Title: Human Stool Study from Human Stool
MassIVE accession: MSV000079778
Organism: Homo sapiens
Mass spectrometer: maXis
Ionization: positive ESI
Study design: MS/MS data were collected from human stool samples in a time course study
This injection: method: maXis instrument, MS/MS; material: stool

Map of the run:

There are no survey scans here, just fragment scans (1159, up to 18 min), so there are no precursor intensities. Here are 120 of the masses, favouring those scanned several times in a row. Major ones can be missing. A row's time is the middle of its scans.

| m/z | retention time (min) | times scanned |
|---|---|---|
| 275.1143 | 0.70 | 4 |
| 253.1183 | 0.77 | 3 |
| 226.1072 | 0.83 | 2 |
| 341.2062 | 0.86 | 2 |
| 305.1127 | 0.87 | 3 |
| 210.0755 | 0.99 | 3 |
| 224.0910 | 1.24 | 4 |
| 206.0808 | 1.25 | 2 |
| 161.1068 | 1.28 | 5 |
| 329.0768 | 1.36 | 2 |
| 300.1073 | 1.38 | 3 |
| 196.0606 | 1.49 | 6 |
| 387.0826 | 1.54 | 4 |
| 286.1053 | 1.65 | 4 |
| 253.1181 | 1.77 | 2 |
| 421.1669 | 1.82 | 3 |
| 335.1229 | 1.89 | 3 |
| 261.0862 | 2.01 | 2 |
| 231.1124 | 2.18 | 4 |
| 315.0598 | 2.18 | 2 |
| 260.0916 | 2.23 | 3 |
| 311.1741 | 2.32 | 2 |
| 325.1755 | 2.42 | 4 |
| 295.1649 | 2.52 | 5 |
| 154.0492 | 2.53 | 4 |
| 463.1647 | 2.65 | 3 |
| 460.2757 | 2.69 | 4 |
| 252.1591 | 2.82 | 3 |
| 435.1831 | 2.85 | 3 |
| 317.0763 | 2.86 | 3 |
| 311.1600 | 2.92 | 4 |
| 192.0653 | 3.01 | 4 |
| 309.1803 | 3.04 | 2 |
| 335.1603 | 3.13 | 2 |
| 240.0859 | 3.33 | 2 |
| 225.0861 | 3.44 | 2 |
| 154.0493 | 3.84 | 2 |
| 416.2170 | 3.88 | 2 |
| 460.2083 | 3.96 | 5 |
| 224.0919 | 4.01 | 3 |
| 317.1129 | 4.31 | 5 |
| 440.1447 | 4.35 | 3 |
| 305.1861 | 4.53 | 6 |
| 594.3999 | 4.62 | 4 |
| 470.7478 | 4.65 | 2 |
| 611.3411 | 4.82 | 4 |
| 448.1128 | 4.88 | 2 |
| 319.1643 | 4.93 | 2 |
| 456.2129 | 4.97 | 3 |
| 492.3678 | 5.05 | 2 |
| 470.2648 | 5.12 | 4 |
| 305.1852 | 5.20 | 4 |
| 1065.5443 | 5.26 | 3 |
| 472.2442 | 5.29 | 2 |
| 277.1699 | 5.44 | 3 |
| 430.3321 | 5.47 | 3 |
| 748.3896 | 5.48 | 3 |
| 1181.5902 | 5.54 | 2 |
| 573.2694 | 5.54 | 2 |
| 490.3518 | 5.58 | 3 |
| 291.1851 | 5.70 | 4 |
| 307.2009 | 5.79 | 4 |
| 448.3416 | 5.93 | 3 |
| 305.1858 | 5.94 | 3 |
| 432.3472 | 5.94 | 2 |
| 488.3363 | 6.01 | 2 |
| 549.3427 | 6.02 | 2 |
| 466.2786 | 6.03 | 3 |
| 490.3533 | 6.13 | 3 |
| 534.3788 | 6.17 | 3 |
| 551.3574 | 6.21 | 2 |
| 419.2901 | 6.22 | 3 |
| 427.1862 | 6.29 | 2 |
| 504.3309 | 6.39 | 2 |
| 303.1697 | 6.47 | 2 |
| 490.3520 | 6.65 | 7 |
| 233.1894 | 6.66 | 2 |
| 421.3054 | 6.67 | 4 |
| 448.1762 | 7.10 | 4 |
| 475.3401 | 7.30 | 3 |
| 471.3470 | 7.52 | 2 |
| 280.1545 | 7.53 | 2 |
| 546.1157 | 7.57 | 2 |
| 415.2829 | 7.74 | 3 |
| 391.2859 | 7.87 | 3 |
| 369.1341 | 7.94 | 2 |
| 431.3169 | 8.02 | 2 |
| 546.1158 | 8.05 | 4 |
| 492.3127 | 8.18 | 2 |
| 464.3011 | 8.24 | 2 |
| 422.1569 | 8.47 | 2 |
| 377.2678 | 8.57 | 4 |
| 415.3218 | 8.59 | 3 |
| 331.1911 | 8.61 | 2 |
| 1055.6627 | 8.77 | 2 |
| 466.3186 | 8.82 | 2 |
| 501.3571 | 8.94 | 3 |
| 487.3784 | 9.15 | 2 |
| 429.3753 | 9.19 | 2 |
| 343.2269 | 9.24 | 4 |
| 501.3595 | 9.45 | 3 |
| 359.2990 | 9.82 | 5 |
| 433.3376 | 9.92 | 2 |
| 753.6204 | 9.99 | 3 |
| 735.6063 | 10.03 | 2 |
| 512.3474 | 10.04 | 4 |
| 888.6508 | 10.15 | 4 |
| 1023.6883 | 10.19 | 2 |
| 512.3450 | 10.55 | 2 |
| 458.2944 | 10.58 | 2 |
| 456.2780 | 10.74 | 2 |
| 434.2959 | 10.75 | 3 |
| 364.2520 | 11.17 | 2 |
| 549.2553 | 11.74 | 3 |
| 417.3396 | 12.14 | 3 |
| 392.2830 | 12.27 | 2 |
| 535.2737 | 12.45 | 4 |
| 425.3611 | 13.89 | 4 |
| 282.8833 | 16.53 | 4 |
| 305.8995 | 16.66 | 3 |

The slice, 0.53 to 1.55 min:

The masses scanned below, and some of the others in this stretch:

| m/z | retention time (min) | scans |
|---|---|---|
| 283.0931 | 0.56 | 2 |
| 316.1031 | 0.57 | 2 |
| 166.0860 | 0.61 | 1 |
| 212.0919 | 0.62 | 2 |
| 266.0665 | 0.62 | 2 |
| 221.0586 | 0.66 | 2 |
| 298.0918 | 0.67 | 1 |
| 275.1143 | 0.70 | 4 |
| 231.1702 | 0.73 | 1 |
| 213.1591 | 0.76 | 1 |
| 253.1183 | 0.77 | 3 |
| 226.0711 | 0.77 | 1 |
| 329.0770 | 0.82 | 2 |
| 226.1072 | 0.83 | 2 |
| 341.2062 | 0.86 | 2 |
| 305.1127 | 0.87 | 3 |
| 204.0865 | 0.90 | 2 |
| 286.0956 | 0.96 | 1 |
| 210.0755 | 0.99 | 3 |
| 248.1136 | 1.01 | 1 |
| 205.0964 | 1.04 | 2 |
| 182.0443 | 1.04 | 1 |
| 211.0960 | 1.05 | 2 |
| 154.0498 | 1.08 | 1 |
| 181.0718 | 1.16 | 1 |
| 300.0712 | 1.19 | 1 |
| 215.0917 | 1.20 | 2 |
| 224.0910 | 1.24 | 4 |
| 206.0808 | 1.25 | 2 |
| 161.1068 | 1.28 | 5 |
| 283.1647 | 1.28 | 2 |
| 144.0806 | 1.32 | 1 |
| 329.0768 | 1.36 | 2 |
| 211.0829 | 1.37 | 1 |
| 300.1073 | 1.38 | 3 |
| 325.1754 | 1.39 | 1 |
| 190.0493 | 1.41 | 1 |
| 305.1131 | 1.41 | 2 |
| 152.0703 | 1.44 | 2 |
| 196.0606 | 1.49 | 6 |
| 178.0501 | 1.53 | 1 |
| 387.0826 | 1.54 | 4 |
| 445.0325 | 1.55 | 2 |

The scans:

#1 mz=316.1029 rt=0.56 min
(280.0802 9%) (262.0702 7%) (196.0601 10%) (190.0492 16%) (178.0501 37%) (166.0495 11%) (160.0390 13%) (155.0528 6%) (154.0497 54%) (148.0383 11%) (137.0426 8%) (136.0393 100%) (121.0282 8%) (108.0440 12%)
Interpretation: Ion C13H18NO8+, likely [M+H]+ of C13H17NO8; structure open. (p = 0.99).
Peak assignments:
108.0440: C6H6NO+
121.0282: C7H5O2+
136.0393: C7H6NO2+
148.0383: C8H6NO2+
154.0497: C7H8NO3+
160.0390: C9H6NO2+
166.0495: C8H8NO3+
178.0501: C9H8NO3+
190.0492: C10H8NO3+
196.0601: C9H10NO4+
262.0702: C13H12NO5+ loss of 3 H2O
280.0802: C13H14NO6+ loss of 2 H2O
Chance of each structure for C13H17NO8 [M+H]+:
O=C(O)c1cc(NC2OC(CO)C(O)C(O)C2O)ccc1O, p=0.18
O=C(O)c1cccc(O)c1NC1OC(CO)C(O)C(O)C1O (in silico), p=0.04
none of these, p=0.78

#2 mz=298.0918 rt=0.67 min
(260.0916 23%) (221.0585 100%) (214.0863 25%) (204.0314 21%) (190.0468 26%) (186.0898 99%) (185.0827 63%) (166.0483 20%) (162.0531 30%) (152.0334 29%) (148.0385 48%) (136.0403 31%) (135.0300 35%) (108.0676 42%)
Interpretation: Losses from the precursor: C5H8O4 to 166.0483, C6H10O4 to 152.0334.

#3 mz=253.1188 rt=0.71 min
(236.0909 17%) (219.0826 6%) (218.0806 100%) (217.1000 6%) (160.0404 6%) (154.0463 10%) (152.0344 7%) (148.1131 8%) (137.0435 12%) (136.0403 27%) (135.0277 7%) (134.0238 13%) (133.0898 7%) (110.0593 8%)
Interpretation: [M+H]+ of C12H16N2O4; best candidate, uncertain: 5-(5-aminopentanoylamino)-2-hydroxybenzoic acid, NCCCCC(=O)Nc1ccc(O)c(C(=O)O)c1. (p = 0.64).
Peak assignments:
110.0593: C6H8NO+
134.0238: C7H4NO2+
136.0403: C7H6NO2+
148.1131: C10H14N+
152.0344: C7H6NO3+
218.0806: C12H12NO3+ loss of H2O + NH3
236.0909: C12H14NO4+ loss of NH3
Chance of each structure for C12H16N2O4 [M+H]+:
5-(5-aminopentanoylamino)-2-hydroxybenzoic acid, NCCCCC(=O)Nc1ccc(O)c(C(=O)O)c1, p=0.64
5-(4-aminopentanoylamino)-2-hydroxybenzoic acid, CC(N)CCC(=O)Nc1ccc(O)c(C(=O)O)c1, p=0.06
none of these, p=0.30

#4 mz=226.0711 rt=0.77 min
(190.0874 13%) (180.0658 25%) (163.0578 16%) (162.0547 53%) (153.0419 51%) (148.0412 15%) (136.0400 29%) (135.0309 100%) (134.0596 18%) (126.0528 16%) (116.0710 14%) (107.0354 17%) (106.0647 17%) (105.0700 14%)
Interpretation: Ion C10H12NO5+, likely [M+H]+ of C10H11NO5; structure open. (p = 0.99).
Peak assignments:
105.0700: C8H9+
106.0647: C7H8N+
107.0354: C6H5NO+•
134.0596: C8H8NO+ loss of C2H4O4
135.0309: C7H5NO2+•
136.0400: C7H6NO2+ loss of C3H6O3
153.0419: C7H7NO3+•
162.0547: C9H8NO2+ loss of CH2O2 + H2O
180.0658: C9H10NO3+ loss of CH2O2
Chance of each structure for C10H11NO5 [M+H]+:
CC(Nc1cc(C(=O)O)ccc1O)C(=O)O, p=0.46
CC(Nc1c(O)cccc1C(=O)O)C(=O)O, p=0.38
none of these, p=0.16

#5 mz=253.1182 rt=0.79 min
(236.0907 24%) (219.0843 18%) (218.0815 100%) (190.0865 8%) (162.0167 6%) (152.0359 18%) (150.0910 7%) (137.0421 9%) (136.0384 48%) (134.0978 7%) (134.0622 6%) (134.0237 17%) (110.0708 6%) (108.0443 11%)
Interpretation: Ion C12H17N2O4+, likely [M+H]+ of C12H16N2O4; structure open. (p = 0.95).
Peak assignments:
108.0443: C6H6NO+
134.0237: C7H4NO2+
136.0384: C7H6NO2+
150.0910: C9H12NO+
190.0865: C11H12NO2+ loss of CH5NO2
218.0815: C12H12NO3+ loss of H2O + NH3
236.0907: C12H14NO4+ loss of NH3
Chance of each structure for C12H16N2O4 [M+H]+:
5-(5-aminopentanoylamino)-2-hydroxybenzoic acid, NCCCCC(=O)Nc1ccc(O)c(C(=O)O)c1, p=0.50
5-(4-aminopentanoylamino)-2-hydroxybenzoic acid, CC(N)CCC(=O)Nc1ccc(O)c(C(=O)O)c1, p=0.04
none of these, p=0.46

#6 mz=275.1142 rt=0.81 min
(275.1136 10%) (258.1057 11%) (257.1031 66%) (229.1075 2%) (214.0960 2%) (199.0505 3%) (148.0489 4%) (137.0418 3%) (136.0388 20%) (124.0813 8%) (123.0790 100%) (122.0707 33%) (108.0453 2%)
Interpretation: Ion C13H15N4O3+, likely [M+H]+ of C13H14N4O3; structure open. (p = 0.99).
Peak assignments:
122.0707: C6H8N3+
123.0790: C6H9N3+•
136.0388: C7H6NO2+
257.1031: C13H13N4O2+ loss of H2O
275.1136: C13H15N4O3+ precursor

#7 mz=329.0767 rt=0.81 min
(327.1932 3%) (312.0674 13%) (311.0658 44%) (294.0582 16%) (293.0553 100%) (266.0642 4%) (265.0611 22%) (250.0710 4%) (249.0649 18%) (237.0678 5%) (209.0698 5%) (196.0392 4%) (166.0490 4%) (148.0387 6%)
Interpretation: Ion C16H13N2O6+, likely [M+H]+ of C16H12N2O6; structure open. (p = 0.96).
Peak assignments:
148.0387: C8H6NO2+
166.0490: C8H8NO3+
209.0698: C13H9N2O+
249.0649: C15H9N2O2+ loss of CH4O4
265.0611: C15H9N2O3+ loss of CH2O2 + H2O
293.0553: C16H9N2O4+ loss of 2 H2O
311.0658: C16H11N2O5+ loss of H2O
Chance of each structure for C16H12N2O6 [M+H]+:
Actinocin, Cc1c2oc3c(C)ccc(C(=O)O)c3nc-2c(C(=O)O)c(N)c1=O, p=0.11
none of these, p=0.89

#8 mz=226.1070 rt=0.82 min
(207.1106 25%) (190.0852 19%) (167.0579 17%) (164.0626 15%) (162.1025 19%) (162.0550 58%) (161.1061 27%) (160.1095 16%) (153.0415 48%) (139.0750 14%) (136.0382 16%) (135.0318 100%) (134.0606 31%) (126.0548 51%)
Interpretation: Ion C11H16NO4+, likely [M+H]+ of C11H15NO4; structure open. (p = 0.77).
Peak assignments:
126.0548: C6H8NO2+
134.0606: C8H8NO+ loss of C3H8O3
135.0318: C7H5NO2+•
136.0382: C7H6NO2+ loss of C4H10O2
139.0750: C8H11O2+ loss of C3H5NO2
153.0415: C7H7NO3+•
162.0550: C9H8NO2+
167.0579: C8H9NO3+•
190.0852: C11H12NO2+ loss of 2 H2O

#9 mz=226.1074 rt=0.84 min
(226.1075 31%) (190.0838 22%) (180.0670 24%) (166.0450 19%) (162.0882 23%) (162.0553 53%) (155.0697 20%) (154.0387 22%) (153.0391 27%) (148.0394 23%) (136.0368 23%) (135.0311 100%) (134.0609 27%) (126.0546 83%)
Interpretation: Ion C11H16NO4+, likely [M+H]+ of C11H15NO4; structure open. (p = 0.79).
Peak assignments:
126.0546: C6H8NO2+
134.0609: C8H8NO+ loss of C3H8O3
135.0311: C7H5NO2+•
148.0394: C8H6NO2+
155.0697: C8H11O3+ loss of C3H5NO
162.0553: C9H8NO2+
226.1075: C11H16NO4+ precursor

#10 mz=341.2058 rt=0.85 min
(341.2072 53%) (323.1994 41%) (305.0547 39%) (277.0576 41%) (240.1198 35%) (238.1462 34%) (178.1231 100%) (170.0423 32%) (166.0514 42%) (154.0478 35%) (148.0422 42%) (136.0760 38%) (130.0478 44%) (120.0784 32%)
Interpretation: Not annotated.

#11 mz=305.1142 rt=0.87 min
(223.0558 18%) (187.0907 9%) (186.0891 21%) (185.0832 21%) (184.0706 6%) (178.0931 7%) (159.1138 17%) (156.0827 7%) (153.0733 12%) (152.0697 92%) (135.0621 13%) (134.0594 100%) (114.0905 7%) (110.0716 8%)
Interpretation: Ion C15H17N2O5+, likely [M+H]+ of C15H16N2O5; structure open. A better scan would help confirm this. (p = 0.84).
Peak assignments:
114.0905: C6H12NO+
134.0594: C8H8NO+
152.0697: C8H10NO2+
185.0832: C12H11NO+•

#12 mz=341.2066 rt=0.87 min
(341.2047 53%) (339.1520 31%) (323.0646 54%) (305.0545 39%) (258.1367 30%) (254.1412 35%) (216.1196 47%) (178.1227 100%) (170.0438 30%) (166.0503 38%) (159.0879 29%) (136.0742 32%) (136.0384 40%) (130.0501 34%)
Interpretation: Small ions: 130.0501 C5H8NO3+.

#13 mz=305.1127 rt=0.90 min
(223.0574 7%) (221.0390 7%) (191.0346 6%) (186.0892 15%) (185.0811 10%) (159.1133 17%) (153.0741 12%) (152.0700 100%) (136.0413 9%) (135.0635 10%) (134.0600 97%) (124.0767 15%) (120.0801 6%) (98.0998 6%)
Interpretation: Ion C15H17N2O5+, likely [M+H]+ of C15H16N2O5; structure open. A better scan would help confirm this. (p = 0.80).
Peak assignments:
120.0801: C8H10N+
124.0767: C7H10NO+
134.0600: C8H8NO+
152.0700: C8H10NO2+
185.0811: C9H13O4+
191.0346: C10H7O4+

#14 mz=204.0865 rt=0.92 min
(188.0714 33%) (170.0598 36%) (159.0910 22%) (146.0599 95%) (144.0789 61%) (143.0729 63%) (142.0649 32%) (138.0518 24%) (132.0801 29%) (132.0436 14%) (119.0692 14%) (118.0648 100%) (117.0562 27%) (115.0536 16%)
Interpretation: Tentative composition C8H14NO5+. This spectrum alone may not be enough to confirm it. Some main peaks are unassigned, so the spectrum may be mixed.

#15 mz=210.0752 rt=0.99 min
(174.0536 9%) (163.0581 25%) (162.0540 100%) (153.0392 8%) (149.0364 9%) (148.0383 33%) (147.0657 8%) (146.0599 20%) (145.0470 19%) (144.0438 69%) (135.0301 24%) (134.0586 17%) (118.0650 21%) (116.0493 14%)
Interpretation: Ion C10H12NO4+, likely [M+H]+ of C10H11NO4; structure open. (p = 0.75).
Peak assignments:
116.0493: C8H6N+ loss of C2H6O4
118.0650: C8H8N+ loss of C2H4O4
135.0301: C7H5NO2+•
144.0438: C9H6NO+
146.0599: C9H8NO+ loss of CH2O2 + H2O
148.0383: C8H6NO2+ loss of C2H6O2
162.0540: C9H8NO2+ loss of CH4O2
174.0536: C10H8NO2+ loss of 2 H2O

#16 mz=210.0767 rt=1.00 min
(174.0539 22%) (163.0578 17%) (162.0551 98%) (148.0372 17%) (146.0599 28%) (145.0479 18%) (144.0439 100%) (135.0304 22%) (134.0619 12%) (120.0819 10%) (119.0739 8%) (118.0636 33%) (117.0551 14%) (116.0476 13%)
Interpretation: Ion C10H12NO4+, likely [M+H]+ of C10H11NO4; structure open. (p = 0.74).
Peak assignments:
117.0551: C5H9O3+ loss of C5H3NO
135.0304: C7H5NO2+•
144.0439: C9H6NO+
146.0599: C9H8NO+ loss of CH2O2 + H2O
162.0551: C9H8NO2+ loss of CH4O2
174.0539: C10H8NO2+ loss of 2 H2O

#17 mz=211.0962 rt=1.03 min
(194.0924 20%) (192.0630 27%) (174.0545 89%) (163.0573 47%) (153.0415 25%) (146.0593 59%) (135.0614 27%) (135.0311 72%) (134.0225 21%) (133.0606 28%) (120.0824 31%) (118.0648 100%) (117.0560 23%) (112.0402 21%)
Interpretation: Small ions: 118.0648 C8H8N+.

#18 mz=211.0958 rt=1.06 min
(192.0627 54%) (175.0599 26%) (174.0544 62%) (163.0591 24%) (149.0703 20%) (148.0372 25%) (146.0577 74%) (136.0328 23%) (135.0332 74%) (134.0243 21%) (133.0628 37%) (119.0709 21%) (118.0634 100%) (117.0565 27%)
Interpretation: Small ions: 119.0709 C5H11O3+.

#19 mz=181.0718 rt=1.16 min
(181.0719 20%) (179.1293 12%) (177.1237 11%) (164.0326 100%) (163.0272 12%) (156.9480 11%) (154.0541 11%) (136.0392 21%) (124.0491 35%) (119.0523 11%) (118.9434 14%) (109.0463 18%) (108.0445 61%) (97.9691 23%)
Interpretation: Ion C7H9N4O2+, likely [M+H]+ of C7H8N4O2; structure open.

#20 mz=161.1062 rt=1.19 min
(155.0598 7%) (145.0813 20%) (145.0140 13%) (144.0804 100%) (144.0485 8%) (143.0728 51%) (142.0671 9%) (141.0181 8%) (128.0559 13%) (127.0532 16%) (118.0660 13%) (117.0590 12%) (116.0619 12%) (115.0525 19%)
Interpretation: Likely Tryptamine, NCCc1c[nH]c2ccccc12 (C10H12N2, [M+H]+). (p = 0.78).
Peak assignments:
116.0619: C9H8+•
118.0660: C8H8N+ loss of C2H5N
143.0728: C10H9N+•
144.0804: C10H10N+ loss of NH3
Chance of each structure for C10H12N2 [M+H]+:
Tryptamine, NCCc1c[nH]c2ccccc12, p=0.78
none of these, p=0.22

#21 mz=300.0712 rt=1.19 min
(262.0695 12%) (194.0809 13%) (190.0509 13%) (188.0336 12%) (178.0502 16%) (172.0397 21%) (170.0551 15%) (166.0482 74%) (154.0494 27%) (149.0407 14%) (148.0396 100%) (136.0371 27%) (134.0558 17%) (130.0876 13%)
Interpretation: Ion C12H14NO8+, likely [M+H]+ of C12H13NO8; structure open. (p = 0.74).
Peak assignments:
148.0396: C8H6NO2+
154.0494: C7H8NO3+
172.0397: C10H6NO2+
178.0502: C9H8NO3+
188.0336: C10H6NO3+
190.0509: C10H8NO3+
194.0809: C10H12NO3+
Chance of each structure for C12H13NO8 [M+H]+:
2-(4,5-dimethoxy-2-nitrophenyl)butanedioic acid, COc1cc(C(CC(=O)O)C(=O)O)c([N+](=O)[O-])cc1OC, p=0.47
2-acetyloxy-2-(4,5-dimethoxy-2-nitrophenyl)acetic acid, COc1cc(C(OC(C)=O)C(=O)O)c([N+](=O)[O-])cc1OC, p=0.05
none of these, p=0.48

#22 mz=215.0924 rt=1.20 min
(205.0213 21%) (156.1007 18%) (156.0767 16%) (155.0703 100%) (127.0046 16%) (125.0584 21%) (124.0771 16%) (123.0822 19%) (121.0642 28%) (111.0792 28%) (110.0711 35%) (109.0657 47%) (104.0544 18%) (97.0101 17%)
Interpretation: Tentative composition C10H15O5+. Some main peaks are unassigned, so the spectrum may be mixed.

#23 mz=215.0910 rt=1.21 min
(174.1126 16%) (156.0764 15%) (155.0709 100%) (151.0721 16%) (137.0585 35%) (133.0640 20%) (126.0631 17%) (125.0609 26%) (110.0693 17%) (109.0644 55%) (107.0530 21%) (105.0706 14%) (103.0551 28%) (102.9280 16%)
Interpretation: Tentative composition C10H15O5+. Some main peaks are unassigned, so the spectrum may be mixed.

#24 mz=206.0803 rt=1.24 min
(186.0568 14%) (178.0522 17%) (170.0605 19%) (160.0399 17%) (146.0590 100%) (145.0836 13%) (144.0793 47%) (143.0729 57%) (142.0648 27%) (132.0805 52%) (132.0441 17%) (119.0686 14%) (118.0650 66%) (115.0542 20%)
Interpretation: [M+H]+ of C11H11NO3; best candidate, uncertain: Indolelactic acid, O=C(O)C(O)Cc1c[nH]c2ccccc12. (p = 0.57).
Peak assignments:
115.0542: C9H7+ loss of C2H5NO3
118.0650: C8H8N+ loss of C3H4O3
132.0441: C8H6NO+ loss of C3H6O2
132.0805: C9H10N+ loss of C2H2O3
142.0648: C10H8N+ loss of CH2O2 + H2O
143.0729: C10H9N+•
146.0590: C9H8NO+ loss of C2H4O2
160.0399: C9H6NO2+ loss of C2H6O
170.0605: C11H8NO+ loss of 2 H2O
Chance of each structure for C11H11NO3 [M+H]+:
Indolelactic acid, O=C(O)C(O)Cc1c[nH]c2ccccc12, p=0.57
none of these, p=0.43

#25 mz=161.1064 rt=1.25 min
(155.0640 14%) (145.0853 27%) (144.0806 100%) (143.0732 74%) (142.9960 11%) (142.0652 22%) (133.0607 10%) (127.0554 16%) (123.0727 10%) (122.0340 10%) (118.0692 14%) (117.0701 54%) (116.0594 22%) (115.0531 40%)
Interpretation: Likely Tryptamine, NCCc1c[nH]c2ccccc12 (C10H12N2, [M+H]+). A better scan would help confirm this. (p = 0.72).
Peak assignments:
115.0531: C9H7+ loss of CH6N2
117.0701: C9H9+ loss of CH4N2
143.0732: C10H9N+•
144.0806: C10H10N+ loss of NH3
Chance of each structure for C10H12N2 [M+H]+:
Tryptamine, NCCc1c[nH]c2ccccc12, p=0.72
none of these, p=0.28

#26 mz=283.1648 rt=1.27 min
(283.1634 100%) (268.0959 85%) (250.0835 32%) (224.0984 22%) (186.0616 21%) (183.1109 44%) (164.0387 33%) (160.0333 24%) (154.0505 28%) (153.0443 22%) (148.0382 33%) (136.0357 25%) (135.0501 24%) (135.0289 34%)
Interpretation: Small ions: 154.0505 C7H8NO3+.

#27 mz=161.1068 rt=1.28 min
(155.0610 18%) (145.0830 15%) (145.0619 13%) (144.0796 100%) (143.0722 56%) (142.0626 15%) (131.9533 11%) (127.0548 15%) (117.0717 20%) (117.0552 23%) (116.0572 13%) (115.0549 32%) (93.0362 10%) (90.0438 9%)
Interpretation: Tentative composition C10H13N2+. A better scan would help confirm this. (p = 0.78).
Peak assignments:
115.0549: C9H7+ loss of CH6N2
143.0722: C10H9N+•
144.0796: C10H10N+ loss of NH3
Chance of each structure for C10H12N2 [M+H]+:
Tryptamine, NCCc1c[nH]c2ccccc12, p=0.07
Anatabine, C1=CCC(c2cccnc2)NC1, p=0.03
none of these, p=0.90

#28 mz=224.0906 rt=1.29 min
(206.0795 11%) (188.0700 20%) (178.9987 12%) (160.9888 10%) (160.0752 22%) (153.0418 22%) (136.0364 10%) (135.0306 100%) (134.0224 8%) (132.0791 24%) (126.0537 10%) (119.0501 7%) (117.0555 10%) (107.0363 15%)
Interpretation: Ion C11H14NO4+, likely [M+H]+ of C11H13NO4; structure open. (p = 0.94).
Peak assignments:
107.0363: C6H5NO+•
117.0555: C5H9O3+
119.0501: C8H7O+
126.0537: C6H8NO2+ loss of C5H6O2
134.0224: C7H4NO2+ loss of C4H10O2
135.0306: C7H5NO2+•
153.0418: C7H7NO3+•
160.0752: C10H10NO+ loss of CH2O2 + H2O
188.0700: C11H10NO2+ loss of 2 H2O
206.0795: C11H12NO3+ loss of H2O

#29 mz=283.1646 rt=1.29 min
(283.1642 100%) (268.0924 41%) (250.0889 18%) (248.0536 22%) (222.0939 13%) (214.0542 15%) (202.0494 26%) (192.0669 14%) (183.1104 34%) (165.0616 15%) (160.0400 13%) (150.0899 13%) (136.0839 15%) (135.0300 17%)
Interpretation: No confident match or formula.

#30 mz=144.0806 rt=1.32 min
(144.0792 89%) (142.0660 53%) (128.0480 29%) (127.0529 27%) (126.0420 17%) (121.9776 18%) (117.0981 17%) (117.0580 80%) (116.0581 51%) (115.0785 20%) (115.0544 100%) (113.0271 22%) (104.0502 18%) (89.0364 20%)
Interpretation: Appears at about the same time as scan 20, and together they fit one molecule, C10H12N2, as [M+H]+ there and [M+H-NH3]+ here. The ion is then C10H10N+.

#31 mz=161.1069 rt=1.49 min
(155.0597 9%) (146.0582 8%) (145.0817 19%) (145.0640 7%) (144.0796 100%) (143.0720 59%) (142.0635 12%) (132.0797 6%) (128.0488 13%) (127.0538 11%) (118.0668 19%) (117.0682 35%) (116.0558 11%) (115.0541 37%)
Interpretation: Likely Tryptamine, NCCc1c[nH]c2ccccc12 (C10H12N2, [M+H]+). (p = 0.81). Likely class: Indoles and derivatives.
Peak assignments:
115.0541: C9H7+ loss of CH6N2
132.0797: C9H10N+ loss of CH3N
143.0720: C10H9N+•
144.0796: C10H10N+ loss of NH3
Chance of each structure for C10H12N2 [M+H]+:
Tryptamine, NCCc1c[nH]c2ccccc12, p=0.81
none of these, p=0.19

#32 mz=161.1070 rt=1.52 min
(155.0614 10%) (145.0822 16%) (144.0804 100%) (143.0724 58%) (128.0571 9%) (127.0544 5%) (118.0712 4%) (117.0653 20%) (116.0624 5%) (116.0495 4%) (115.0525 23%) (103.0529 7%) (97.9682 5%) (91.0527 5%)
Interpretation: Likely Tryptamine, NCCc1c[nH]c2ccccc12 (C10H12N2, [M+H]+). (p = 0.82).
Peak assignments:
103.0529: C8H7+ loss of C2H6N2
116.0495: C8H6N+ loss of C2H7N
143.0724: C10H9N+•
144.0804: C10H10N+ loss of NH3
Chance of each structure for C10H12N2 [M+H]+:
Tryptamine, NCCc1c[nH]c2ccccc12, p=0.82
none of these, p=0.18

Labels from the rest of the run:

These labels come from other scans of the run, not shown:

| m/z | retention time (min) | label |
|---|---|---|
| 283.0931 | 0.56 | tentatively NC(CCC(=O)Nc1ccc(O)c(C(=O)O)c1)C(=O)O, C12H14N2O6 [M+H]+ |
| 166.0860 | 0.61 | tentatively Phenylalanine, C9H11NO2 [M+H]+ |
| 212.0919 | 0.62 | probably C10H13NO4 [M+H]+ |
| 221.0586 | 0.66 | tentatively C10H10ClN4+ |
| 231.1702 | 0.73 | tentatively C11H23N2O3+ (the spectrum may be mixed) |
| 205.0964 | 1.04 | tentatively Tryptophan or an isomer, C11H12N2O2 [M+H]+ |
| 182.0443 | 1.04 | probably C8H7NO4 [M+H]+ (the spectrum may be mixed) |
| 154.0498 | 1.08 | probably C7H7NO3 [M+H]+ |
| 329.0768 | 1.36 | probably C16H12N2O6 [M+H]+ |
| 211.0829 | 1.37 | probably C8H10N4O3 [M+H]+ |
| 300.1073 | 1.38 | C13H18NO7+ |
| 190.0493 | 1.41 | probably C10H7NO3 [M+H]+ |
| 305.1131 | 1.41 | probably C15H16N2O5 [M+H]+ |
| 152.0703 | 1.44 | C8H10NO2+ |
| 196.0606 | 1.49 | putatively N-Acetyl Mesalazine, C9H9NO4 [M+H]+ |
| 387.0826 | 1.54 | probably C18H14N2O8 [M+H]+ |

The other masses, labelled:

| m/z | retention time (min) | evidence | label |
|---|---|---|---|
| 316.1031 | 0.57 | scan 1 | probably C13H17NO8 [M+H]+ |
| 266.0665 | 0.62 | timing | probably [M+H-NH3]+ of the molecule that gives 283.0931 (tentatively NC(CCC(=O)Nc1ccc(O)c(C(=O)O)c1)C(=O)O) |
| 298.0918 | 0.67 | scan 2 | no label |
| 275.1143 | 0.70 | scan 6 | probably C13H14N4O3 [M+H]+ |
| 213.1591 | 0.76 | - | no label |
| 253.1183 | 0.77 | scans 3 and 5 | tentatively 5-(5-aminopentanoylamino)-2-hydroxybenzoic acid, C12H16N2O4 [M+H]+ |
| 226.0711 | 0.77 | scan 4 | probably C10H11NO5 [M+H]+ |
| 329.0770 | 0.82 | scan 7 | probably C16H12N2O6 [M+H]+ |
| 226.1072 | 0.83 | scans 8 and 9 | probably C11H15NO4 [M+H]+ |
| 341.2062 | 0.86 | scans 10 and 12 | no label |
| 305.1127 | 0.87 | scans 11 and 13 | probably C15H16N2O5 [M+H]+ |
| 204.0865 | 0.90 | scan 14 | tentatively C8H14NO5+ (the spectrum may be mixed) |
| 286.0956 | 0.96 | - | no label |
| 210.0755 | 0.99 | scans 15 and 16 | probably C10H11NO4 [M+H]+ |
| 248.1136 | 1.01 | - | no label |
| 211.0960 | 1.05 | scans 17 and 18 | no label |
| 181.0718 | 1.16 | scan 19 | probably C7H8N4O2 [M+H]+ |
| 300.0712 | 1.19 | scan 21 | probably C12H13NO8 [M+H]+ |
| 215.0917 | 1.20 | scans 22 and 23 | tentatively C10H15O5+ (the spectrum may be mixed) |
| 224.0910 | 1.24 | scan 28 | probably C11H13NO4 [M+H]+ |
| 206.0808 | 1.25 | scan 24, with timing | tentatively Indolelactic acid, C11H11NO3 [M+H]+, though it may just be [M+H-H2O]+ of the molecule that gives 224.0910 (C11H13NO4) |
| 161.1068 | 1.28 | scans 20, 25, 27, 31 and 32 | likely Tryptamine, C10H12N2 [M+H]+ |
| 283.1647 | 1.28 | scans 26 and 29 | no label |
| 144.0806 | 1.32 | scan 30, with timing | probably [M+H-NH3]+ of the molecule that gives 161.1068 (likely Tryptamine) |
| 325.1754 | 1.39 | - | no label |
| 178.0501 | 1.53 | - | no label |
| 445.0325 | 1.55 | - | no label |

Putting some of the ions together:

- At 0.56 min, 2 masses probably come from one molecule, tentatively NC(CCC(=O)Nc1ccc(O)c(C(=O)O)c1)C(=O)O (C12H14N2O6): 283.0931 [M+H]+ and 266.0665 [M+H-NH3]+.
- At 1.28 min, 2 masses probably come from one molecule, likely Tryptamine (C10H12N2): 161.1068 [M+H]+ and 144.0806 [M+H-NH3]+.